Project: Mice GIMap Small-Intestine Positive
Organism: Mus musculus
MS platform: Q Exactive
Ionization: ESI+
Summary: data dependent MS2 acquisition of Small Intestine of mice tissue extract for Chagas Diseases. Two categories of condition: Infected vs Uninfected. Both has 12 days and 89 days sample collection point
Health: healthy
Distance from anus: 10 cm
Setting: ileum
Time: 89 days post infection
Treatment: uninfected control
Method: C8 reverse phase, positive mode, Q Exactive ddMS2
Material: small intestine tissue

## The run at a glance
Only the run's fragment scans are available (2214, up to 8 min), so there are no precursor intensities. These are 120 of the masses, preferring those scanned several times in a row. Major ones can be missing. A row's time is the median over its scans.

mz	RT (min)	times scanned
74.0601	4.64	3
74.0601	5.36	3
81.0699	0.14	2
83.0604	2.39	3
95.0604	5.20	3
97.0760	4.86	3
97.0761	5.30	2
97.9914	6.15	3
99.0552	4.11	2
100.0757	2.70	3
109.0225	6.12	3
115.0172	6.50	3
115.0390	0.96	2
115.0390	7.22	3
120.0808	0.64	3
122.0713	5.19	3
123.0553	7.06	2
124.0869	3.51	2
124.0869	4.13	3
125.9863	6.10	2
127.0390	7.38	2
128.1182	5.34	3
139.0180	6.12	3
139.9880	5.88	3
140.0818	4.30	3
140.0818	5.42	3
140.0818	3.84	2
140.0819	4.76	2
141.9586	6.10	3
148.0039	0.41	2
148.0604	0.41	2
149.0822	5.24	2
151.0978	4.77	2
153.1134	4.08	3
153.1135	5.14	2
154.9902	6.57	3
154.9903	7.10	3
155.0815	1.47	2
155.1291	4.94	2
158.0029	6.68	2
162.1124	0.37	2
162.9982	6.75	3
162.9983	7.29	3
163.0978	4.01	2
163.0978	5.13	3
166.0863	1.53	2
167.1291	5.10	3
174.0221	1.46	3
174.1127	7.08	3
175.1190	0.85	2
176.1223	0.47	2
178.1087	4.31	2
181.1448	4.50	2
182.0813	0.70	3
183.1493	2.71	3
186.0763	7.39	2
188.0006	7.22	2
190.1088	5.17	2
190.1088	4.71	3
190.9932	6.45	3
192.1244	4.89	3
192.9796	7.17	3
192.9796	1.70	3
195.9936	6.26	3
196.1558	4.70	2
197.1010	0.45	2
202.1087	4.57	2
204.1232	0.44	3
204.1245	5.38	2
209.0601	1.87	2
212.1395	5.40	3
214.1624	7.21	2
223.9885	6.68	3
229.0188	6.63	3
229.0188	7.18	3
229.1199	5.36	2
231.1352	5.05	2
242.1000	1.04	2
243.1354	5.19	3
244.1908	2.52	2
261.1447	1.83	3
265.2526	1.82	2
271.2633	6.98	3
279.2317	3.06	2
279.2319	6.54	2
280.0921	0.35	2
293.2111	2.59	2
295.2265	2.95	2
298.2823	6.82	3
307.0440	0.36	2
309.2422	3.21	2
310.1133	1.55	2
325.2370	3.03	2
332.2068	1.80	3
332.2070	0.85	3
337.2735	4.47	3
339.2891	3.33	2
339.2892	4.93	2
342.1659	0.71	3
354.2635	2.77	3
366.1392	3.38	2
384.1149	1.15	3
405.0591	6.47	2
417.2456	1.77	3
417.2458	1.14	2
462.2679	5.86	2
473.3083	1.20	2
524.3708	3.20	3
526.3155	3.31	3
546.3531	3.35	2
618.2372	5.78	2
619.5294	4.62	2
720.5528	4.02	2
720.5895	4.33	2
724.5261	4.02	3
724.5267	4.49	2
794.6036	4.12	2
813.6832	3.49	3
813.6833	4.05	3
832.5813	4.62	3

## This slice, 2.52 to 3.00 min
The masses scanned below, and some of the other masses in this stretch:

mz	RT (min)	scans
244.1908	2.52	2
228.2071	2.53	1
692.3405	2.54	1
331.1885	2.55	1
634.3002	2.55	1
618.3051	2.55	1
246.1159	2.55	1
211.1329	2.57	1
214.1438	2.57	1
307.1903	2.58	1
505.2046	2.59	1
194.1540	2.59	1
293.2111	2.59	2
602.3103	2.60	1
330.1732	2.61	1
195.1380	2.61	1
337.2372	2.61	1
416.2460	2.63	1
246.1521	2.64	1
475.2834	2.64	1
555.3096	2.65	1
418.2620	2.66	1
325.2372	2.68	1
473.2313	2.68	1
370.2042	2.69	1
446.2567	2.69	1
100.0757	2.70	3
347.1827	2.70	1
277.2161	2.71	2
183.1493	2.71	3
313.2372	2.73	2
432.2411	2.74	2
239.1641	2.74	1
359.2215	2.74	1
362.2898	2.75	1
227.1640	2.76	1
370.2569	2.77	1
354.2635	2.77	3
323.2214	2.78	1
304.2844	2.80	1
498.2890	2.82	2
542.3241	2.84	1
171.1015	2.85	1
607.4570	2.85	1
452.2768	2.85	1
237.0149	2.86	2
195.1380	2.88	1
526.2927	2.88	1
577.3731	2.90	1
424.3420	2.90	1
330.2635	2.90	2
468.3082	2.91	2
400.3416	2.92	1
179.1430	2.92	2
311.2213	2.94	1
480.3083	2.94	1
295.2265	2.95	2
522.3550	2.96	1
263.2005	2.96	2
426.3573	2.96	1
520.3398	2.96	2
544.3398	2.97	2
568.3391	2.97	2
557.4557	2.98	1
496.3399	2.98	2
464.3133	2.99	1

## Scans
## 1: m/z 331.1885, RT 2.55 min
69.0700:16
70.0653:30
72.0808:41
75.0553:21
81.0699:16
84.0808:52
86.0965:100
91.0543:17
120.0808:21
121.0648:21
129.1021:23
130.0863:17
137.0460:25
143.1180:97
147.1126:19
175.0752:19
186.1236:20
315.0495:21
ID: By mass alone: 143.1180 C7H15N2O+, 86.0965 C5H12N+, 84.0808 C5H10N+, 72.0808 C4H10N+, 70.0653 C4H8N+. Possible markers: 86.0965 (leucine or isoleucine immonium), 84.0808 (lysine or pipecolate immonium), 70.0653 (proline immonium). Formula candidates: C16H23N6O2+ 0.42. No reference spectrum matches.

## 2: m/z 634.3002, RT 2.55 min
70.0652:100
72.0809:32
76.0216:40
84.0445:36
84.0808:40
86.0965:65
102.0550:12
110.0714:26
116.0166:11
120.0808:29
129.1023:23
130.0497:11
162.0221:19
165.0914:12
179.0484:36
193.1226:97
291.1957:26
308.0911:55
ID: By mass alone: 86.0965 C5H12N+, 84.0808 C5H10N+, 84.0445 C4H6NO+, 72.0809 C4H10N+, 70.0652 C4H8N+. Possible markers: 84.0808 (lysine or pipecolate immonium), 84.0445 (glutamate or glutamine fragment), 70.0652 (proline immonium). Formula: undetermined. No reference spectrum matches.

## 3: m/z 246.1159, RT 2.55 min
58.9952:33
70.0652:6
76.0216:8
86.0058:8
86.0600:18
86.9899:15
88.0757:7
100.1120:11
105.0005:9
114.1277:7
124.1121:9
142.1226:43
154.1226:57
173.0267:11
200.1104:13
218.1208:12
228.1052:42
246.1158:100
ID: Peaks explained: 154.1226 C9H16NO+, 142.1226 C8H16NO+. The ion is C11H20NO3S+. Estimated probability 0.98. Likely class: Carboxylic acids and derivatives.

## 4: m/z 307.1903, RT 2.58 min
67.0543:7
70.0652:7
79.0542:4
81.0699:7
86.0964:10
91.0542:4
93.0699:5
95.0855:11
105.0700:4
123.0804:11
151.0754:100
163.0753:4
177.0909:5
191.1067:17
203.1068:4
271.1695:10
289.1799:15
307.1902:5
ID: The ion is best explained as C18H27O4+.

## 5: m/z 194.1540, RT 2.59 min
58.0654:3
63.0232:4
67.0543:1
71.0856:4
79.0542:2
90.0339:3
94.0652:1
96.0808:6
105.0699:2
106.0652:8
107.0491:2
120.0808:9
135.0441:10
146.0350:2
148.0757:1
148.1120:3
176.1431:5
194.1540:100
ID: Losses from the precursor: H2O to 176.1431, C2H6O to 148.1120. The ion is C12H20NO+. Estimated probability 0.94.

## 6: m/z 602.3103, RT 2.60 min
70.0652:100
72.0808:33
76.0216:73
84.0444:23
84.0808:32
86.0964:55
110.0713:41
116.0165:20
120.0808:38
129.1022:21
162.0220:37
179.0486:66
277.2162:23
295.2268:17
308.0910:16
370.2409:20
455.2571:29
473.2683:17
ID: Losses from the precursor: C5H7NO3 to 473.2683. Assigned ions: 110.0713 C5H8N3+, 86.0964 C5H12N+, 76.0216 C2H6NS+, 70.0652 C4H8N+. Tentative composition C28H48N3O9S+. Estimated probability 0.55.

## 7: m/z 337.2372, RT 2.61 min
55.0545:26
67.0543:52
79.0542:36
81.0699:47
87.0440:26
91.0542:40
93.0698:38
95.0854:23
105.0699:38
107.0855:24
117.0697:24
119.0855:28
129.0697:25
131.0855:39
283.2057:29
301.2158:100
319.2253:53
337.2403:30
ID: PGB1, C20H32O4, [M+H]+, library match (level 2). SMILES CCCCCC(O)C=CC1=C(CCCCCCC(=O)O)C(=O)CC1

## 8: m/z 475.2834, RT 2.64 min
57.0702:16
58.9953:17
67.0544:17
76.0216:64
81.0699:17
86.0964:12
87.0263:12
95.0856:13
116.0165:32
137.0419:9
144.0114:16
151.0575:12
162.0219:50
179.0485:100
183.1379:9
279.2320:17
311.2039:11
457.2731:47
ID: Tentative composition C23H43N2O6S+. Estimated probability 0.85. Likely class: Carboxylic acids and derivatives.

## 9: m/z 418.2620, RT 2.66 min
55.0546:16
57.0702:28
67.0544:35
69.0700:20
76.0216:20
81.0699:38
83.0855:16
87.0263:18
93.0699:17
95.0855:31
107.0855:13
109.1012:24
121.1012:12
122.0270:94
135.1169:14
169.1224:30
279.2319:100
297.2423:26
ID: Likely formula C21H39NO5S ([M+H]+, ion C21H40NO5S+). Estimated probability 0.95.

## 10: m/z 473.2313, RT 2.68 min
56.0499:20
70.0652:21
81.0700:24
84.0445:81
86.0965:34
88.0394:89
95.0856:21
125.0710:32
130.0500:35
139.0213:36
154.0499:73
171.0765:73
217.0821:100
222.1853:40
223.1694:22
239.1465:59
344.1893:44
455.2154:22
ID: Losses from the precursor: C5H7NO3 to 344.1893. By mass alone: 171.0765 C7H11N2O3+, 154.0499 C7H8NO3+, 130.0500 C5H8NO3+, 88.0394 C3H6NO2+, 84.0445 C4H6NO+. Possible markers: 84.0445 (glutamate or glutamine fragment). Formula candidates: C22H37N2O7S+ 0.57. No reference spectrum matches.

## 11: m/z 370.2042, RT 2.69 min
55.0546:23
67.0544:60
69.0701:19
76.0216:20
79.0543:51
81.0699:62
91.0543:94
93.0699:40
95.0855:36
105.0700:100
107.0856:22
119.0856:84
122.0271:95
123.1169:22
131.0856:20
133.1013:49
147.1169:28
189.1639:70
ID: Likely formula C19H31NO4S ([M+H]+, ion C19H32NO4S+). Estimated probability 0.91.
Ranked candidates for C19H31NO4S [M+H]+:
  CCCCCCCC=CC=CC=CC(CC(=O)O)SCC(N)C(=O)O (in silico), p=0.14
  something else, p=0.86

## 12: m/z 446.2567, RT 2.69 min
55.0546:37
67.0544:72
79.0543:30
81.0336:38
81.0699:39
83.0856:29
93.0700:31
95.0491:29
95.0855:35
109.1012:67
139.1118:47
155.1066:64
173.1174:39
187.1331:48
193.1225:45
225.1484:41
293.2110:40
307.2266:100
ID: Tentative composition C22H40NO6S+. Estimated probability 0.88.

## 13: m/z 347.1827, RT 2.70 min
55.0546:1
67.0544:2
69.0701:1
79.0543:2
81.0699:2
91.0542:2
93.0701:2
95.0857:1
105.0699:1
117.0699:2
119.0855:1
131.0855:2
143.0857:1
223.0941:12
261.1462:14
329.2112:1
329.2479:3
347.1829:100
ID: Fragment formulas: 261.1462 C14H22NaO3+, 223.0941 C10H16NaO4+, 81.0699 C6H9+, 67.0544 C5H7+. Tentative composition C18H28NaO5+. Estimated probability 0.69.

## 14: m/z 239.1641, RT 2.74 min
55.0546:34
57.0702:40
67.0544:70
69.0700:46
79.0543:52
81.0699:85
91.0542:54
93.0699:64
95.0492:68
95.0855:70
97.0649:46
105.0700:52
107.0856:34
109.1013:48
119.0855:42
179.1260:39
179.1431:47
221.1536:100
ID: The ion is C14H23O3+. Estimated probability 0.99.

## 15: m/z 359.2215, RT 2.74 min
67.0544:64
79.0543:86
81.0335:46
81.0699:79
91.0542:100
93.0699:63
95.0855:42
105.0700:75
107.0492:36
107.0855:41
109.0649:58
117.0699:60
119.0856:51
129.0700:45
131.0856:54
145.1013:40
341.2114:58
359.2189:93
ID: Fragments: 105.0700 C8H9+, 93.0699 C7H9+, 91.0542 C7H7+, 81.0699 C6H9+, 79.0543 C6H7+, 67.0544 C5H7+. C22H30O4, [M+H]+: Canrenoic acid or an isomer (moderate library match). CC12CCC(=O)C=C1C=CC1C2CCC2(C)C1CCC2(O)CCC(=O)O

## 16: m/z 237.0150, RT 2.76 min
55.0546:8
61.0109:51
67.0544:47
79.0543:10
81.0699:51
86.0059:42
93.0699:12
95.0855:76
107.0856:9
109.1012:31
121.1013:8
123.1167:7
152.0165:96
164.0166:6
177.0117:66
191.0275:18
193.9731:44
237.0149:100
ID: Likely formula C10H8N2OS2 ([M+H]+, ion C10H9N2OS2+). Estimated probability 0.93. Likely class: Benzothiazoles.
Ranked candidates for C10H8N2OS2 [M+H]+:
  2-(4,5-dihydro-1,3-thiazol-2-yl)-1,3-benzothiazol-6-ol, Oc1ccc2nc(C3=NCCS3)sc2c1, p=0.52
  2-(4,5-dihydro-1,3-thiazol-2-yl)-1,2-benzothiazol-3-one, O=c1c2ccccc2sn1C1=NCCS1, p=0.04
  2-(4,5-dihydro-1,3-thiazol-2-yl)-1,3-benzothiazol-4-ol, Oc1cccc2sc(C3=NCCS3)nc12, p=0.04
  something else, p=0.40

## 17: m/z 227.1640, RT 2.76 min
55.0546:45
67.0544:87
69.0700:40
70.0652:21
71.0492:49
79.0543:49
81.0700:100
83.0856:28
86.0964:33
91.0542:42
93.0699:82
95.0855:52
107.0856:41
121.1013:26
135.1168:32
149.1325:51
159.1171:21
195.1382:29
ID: Losses from the precursor: CH4O to 195.1382. By mass alone: 149.1325 C11H17+, 95.0855 C7H11+, 93.0699 C7H9+, 81.0700 C6H9+, 67.0544 C5H7+. Formula: undetermined. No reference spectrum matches.

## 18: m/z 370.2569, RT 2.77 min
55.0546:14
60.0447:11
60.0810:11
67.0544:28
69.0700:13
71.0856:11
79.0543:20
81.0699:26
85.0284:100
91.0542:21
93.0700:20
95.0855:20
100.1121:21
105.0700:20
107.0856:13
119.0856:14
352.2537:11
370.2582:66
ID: Fragments: 105.0700 C8H9+, 100.1121 C6H14N+, 91.0542 C7H7+, 85.0284 C4H5O2+, 81.0699 C6H9+, 67.0544 C5H7+. CAR 13:2;O, C20H35NO5, [M+H]+; acylcarnitine by its class-specific fragments.

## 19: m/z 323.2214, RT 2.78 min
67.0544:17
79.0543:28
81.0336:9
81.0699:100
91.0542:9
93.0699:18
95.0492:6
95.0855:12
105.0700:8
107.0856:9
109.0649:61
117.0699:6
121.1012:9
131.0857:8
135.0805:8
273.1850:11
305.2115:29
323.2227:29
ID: The ion is C19H31O4+. Estimated probability 1.00.

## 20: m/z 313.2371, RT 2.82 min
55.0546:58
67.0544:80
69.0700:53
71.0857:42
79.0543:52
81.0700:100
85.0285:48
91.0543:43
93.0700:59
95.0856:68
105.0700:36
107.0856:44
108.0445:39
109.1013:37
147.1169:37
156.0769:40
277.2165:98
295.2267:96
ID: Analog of FA 18:2;O; mass difference +15.9949, +O. Ion C18H33O4+, neutral C18H32O4. Most simply an extra oxygen (hydroxylated or oxidized form), position undetermined. The formula is firmer than the structure.

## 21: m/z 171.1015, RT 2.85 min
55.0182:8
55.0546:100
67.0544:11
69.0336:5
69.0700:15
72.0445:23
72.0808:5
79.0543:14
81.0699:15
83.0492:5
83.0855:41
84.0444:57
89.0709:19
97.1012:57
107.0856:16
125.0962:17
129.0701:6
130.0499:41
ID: Fragments: 97.1012 C7H13+, 83.0855 C6H11+, 55.0546 C4H7+. The ion is C9H15O3+. Estimated probability 0.99.

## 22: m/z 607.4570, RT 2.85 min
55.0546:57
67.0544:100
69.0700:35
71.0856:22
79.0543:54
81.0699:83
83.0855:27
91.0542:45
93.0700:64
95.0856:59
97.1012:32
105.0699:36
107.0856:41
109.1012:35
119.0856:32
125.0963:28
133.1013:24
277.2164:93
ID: Formula candidates: C36H63O7+ 0.86. If right, neutral C36H62O7, [M+H]+. Assuming C36H63O7+: assigned product ions: 277.2164 C18H29O2+, 93.0700 C7H9+, 81.0699 C6H9+, 67.0544 C5H7+. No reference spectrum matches. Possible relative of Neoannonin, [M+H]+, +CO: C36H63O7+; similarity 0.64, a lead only.

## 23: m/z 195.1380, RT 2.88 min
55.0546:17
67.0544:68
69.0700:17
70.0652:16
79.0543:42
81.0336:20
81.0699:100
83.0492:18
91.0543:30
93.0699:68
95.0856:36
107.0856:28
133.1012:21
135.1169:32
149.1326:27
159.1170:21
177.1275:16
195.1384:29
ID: Level 4: C12H19O2+.

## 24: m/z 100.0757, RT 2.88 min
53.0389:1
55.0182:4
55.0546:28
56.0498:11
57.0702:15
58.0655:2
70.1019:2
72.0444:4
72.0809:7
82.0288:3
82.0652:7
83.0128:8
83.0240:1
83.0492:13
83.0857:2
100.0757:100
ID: The ion is C5H10NO+. Estimated probability 1.00.

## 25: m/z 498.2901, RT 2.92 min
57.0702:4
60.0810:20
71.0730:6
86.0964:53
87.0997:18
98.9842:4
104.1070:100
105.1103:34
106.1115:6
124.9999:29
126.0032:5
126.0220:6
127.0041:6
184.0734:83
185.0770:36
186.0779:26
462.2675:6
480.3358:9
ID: By mass alone: 104.1070 C5H14NO+, 86.0964 C5H12N+, 60.0810 C3H10N+. Possible markers: 104.1070 (choline). Formula: undetermined. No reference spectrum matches.

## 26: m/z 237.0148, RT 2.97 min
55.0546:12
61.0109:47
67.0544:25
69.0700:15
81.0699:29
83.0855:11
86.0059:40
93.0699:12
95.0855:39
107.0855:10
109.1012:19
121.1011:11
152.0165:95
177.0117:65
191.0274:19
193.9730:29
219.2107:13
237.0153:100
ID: Fragments: 191.0274 C9H7N2OS+, 177.0117 C8H5N2OS+, 152.0165 C7H6NOS+, 86.0059 C3H4NS+, 61.0109 C2H5S+. Tentatively 2-(4,5-dihydro-1,3-thiazol-2-yl)-1,3-benzothiazol-6-ol, Oc1ccc2nc(C3=NCCS3)sc2c1 (C10H8N2OS2, [M+H]+). Estimated probability 0.51.
Ranked candidates for C10H8N2OS2 [M+H]+:
  2-(4,5-dihydro-1,3-thiazol-2-yl)-1,3-benzothiazol-6-ol, Oc1ccc2nc(C3=NCCS3)sc2c1, p=0.51
  2-(4,5-dihydro-1,3-thiazol-2-yl)-1,2-benzothiazol-3-one, O=c1c2ccccc2sn1C1=NCCS1, p=0.04
  2-(4,5-dihydro-1,3-thiazol-2-yl)-1,3-benzothiazol-4-ol, Oc1cccc2sc(C3=NCCS3)nc12, p=0.04
  something else, p=0.41

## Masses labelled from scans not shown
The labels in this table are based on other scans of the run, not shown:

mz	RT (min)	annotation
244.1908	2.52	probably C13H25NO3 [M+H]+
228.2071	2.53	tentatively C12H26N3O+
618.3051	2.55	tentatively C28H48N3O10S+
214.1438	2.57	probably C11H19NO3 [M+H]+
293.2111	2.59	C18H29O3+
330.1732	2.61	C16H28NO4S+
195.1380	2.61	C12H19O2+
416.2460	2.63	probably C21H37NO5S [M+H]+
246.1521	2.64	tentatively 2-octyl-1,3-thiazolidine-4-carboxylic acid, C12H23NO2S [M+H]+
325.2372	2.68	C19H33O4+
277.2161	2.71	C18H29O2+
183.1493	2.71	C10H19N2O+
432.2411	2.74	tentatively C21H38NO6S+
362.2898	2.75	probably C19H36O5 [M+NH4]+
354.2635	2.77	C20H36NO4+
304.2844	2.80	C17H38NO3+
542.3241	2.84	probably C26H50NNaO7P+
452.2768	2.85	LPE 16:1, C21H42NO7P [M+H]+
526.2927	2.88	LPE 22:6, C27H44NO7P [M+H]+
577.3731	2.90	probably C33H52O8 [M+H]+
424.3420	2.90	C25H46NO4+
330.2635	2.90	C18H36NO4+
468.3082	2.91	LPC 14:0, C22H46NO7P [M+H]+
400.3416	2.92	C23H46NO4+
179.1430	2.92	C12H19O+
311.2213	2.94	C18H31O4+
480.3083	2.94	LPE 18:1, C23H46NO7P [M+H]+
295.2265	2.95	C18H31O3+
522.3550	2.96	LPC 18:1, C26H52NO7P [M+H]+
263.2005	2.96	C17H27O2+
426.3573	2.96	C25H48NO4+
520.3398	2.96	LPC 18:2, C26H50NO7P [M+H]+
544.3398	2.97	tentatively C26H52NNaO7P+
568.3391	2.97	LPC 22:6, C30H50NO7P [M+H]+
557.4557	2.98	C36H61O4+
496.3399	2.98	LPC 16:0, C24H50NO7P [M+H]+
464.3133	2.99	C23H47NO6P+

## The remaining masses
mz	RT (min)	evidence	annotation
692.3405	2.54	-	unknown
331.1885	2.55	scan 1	unknown
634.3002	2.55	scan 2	unknown
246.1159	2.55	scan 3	C11H20NO3S+
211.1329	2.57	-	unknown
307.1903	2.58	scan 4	C18H27O4+
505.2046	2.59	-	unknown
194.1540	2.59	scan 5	C12H20NO+
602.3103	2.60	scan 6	tentatively C28H48N3O9S+
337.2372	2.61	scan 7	putatively PGB1, C20H32O4 [M+H]+
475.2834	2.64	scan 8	tentatively C23H43N2O6S+
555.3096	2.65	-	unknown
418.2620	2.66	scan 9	probably C21H39NO5S [M+H]+
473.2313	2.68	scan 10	unknown
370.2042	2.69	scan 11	probably C19H31NO4S [M+H]+
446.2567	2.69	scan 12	tentatively C22H40NO6S+
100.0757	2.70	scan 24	C5H10NO+
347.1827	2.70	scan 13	tentatively C18H28NaO5+
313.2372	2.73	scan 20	C18H33O4+
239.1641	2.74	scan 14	C14H23O3+
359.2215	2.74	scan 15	tentatively Canrenoic acid or an isomer, C22H30O4 [M+H]+
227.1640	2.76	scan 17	unknown
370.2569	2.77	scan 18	CAR 13:2;O, C20H35NO5 [M+H]+
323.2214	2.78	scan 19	C19H31O4+
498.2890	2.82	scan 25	unknown
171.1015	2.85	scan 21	C9H15O3+
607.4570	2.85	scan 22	unknown
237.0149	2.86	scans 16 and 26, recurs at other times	tentatively 2-(4,5-dihydro-1,3-thiazol-2-yl)-1,3-benzothiazol-6-ol, C10H8N2OS2 [M+H]+ (perhaps background, or a peak's tail)
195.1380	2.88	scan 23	C12H19O2+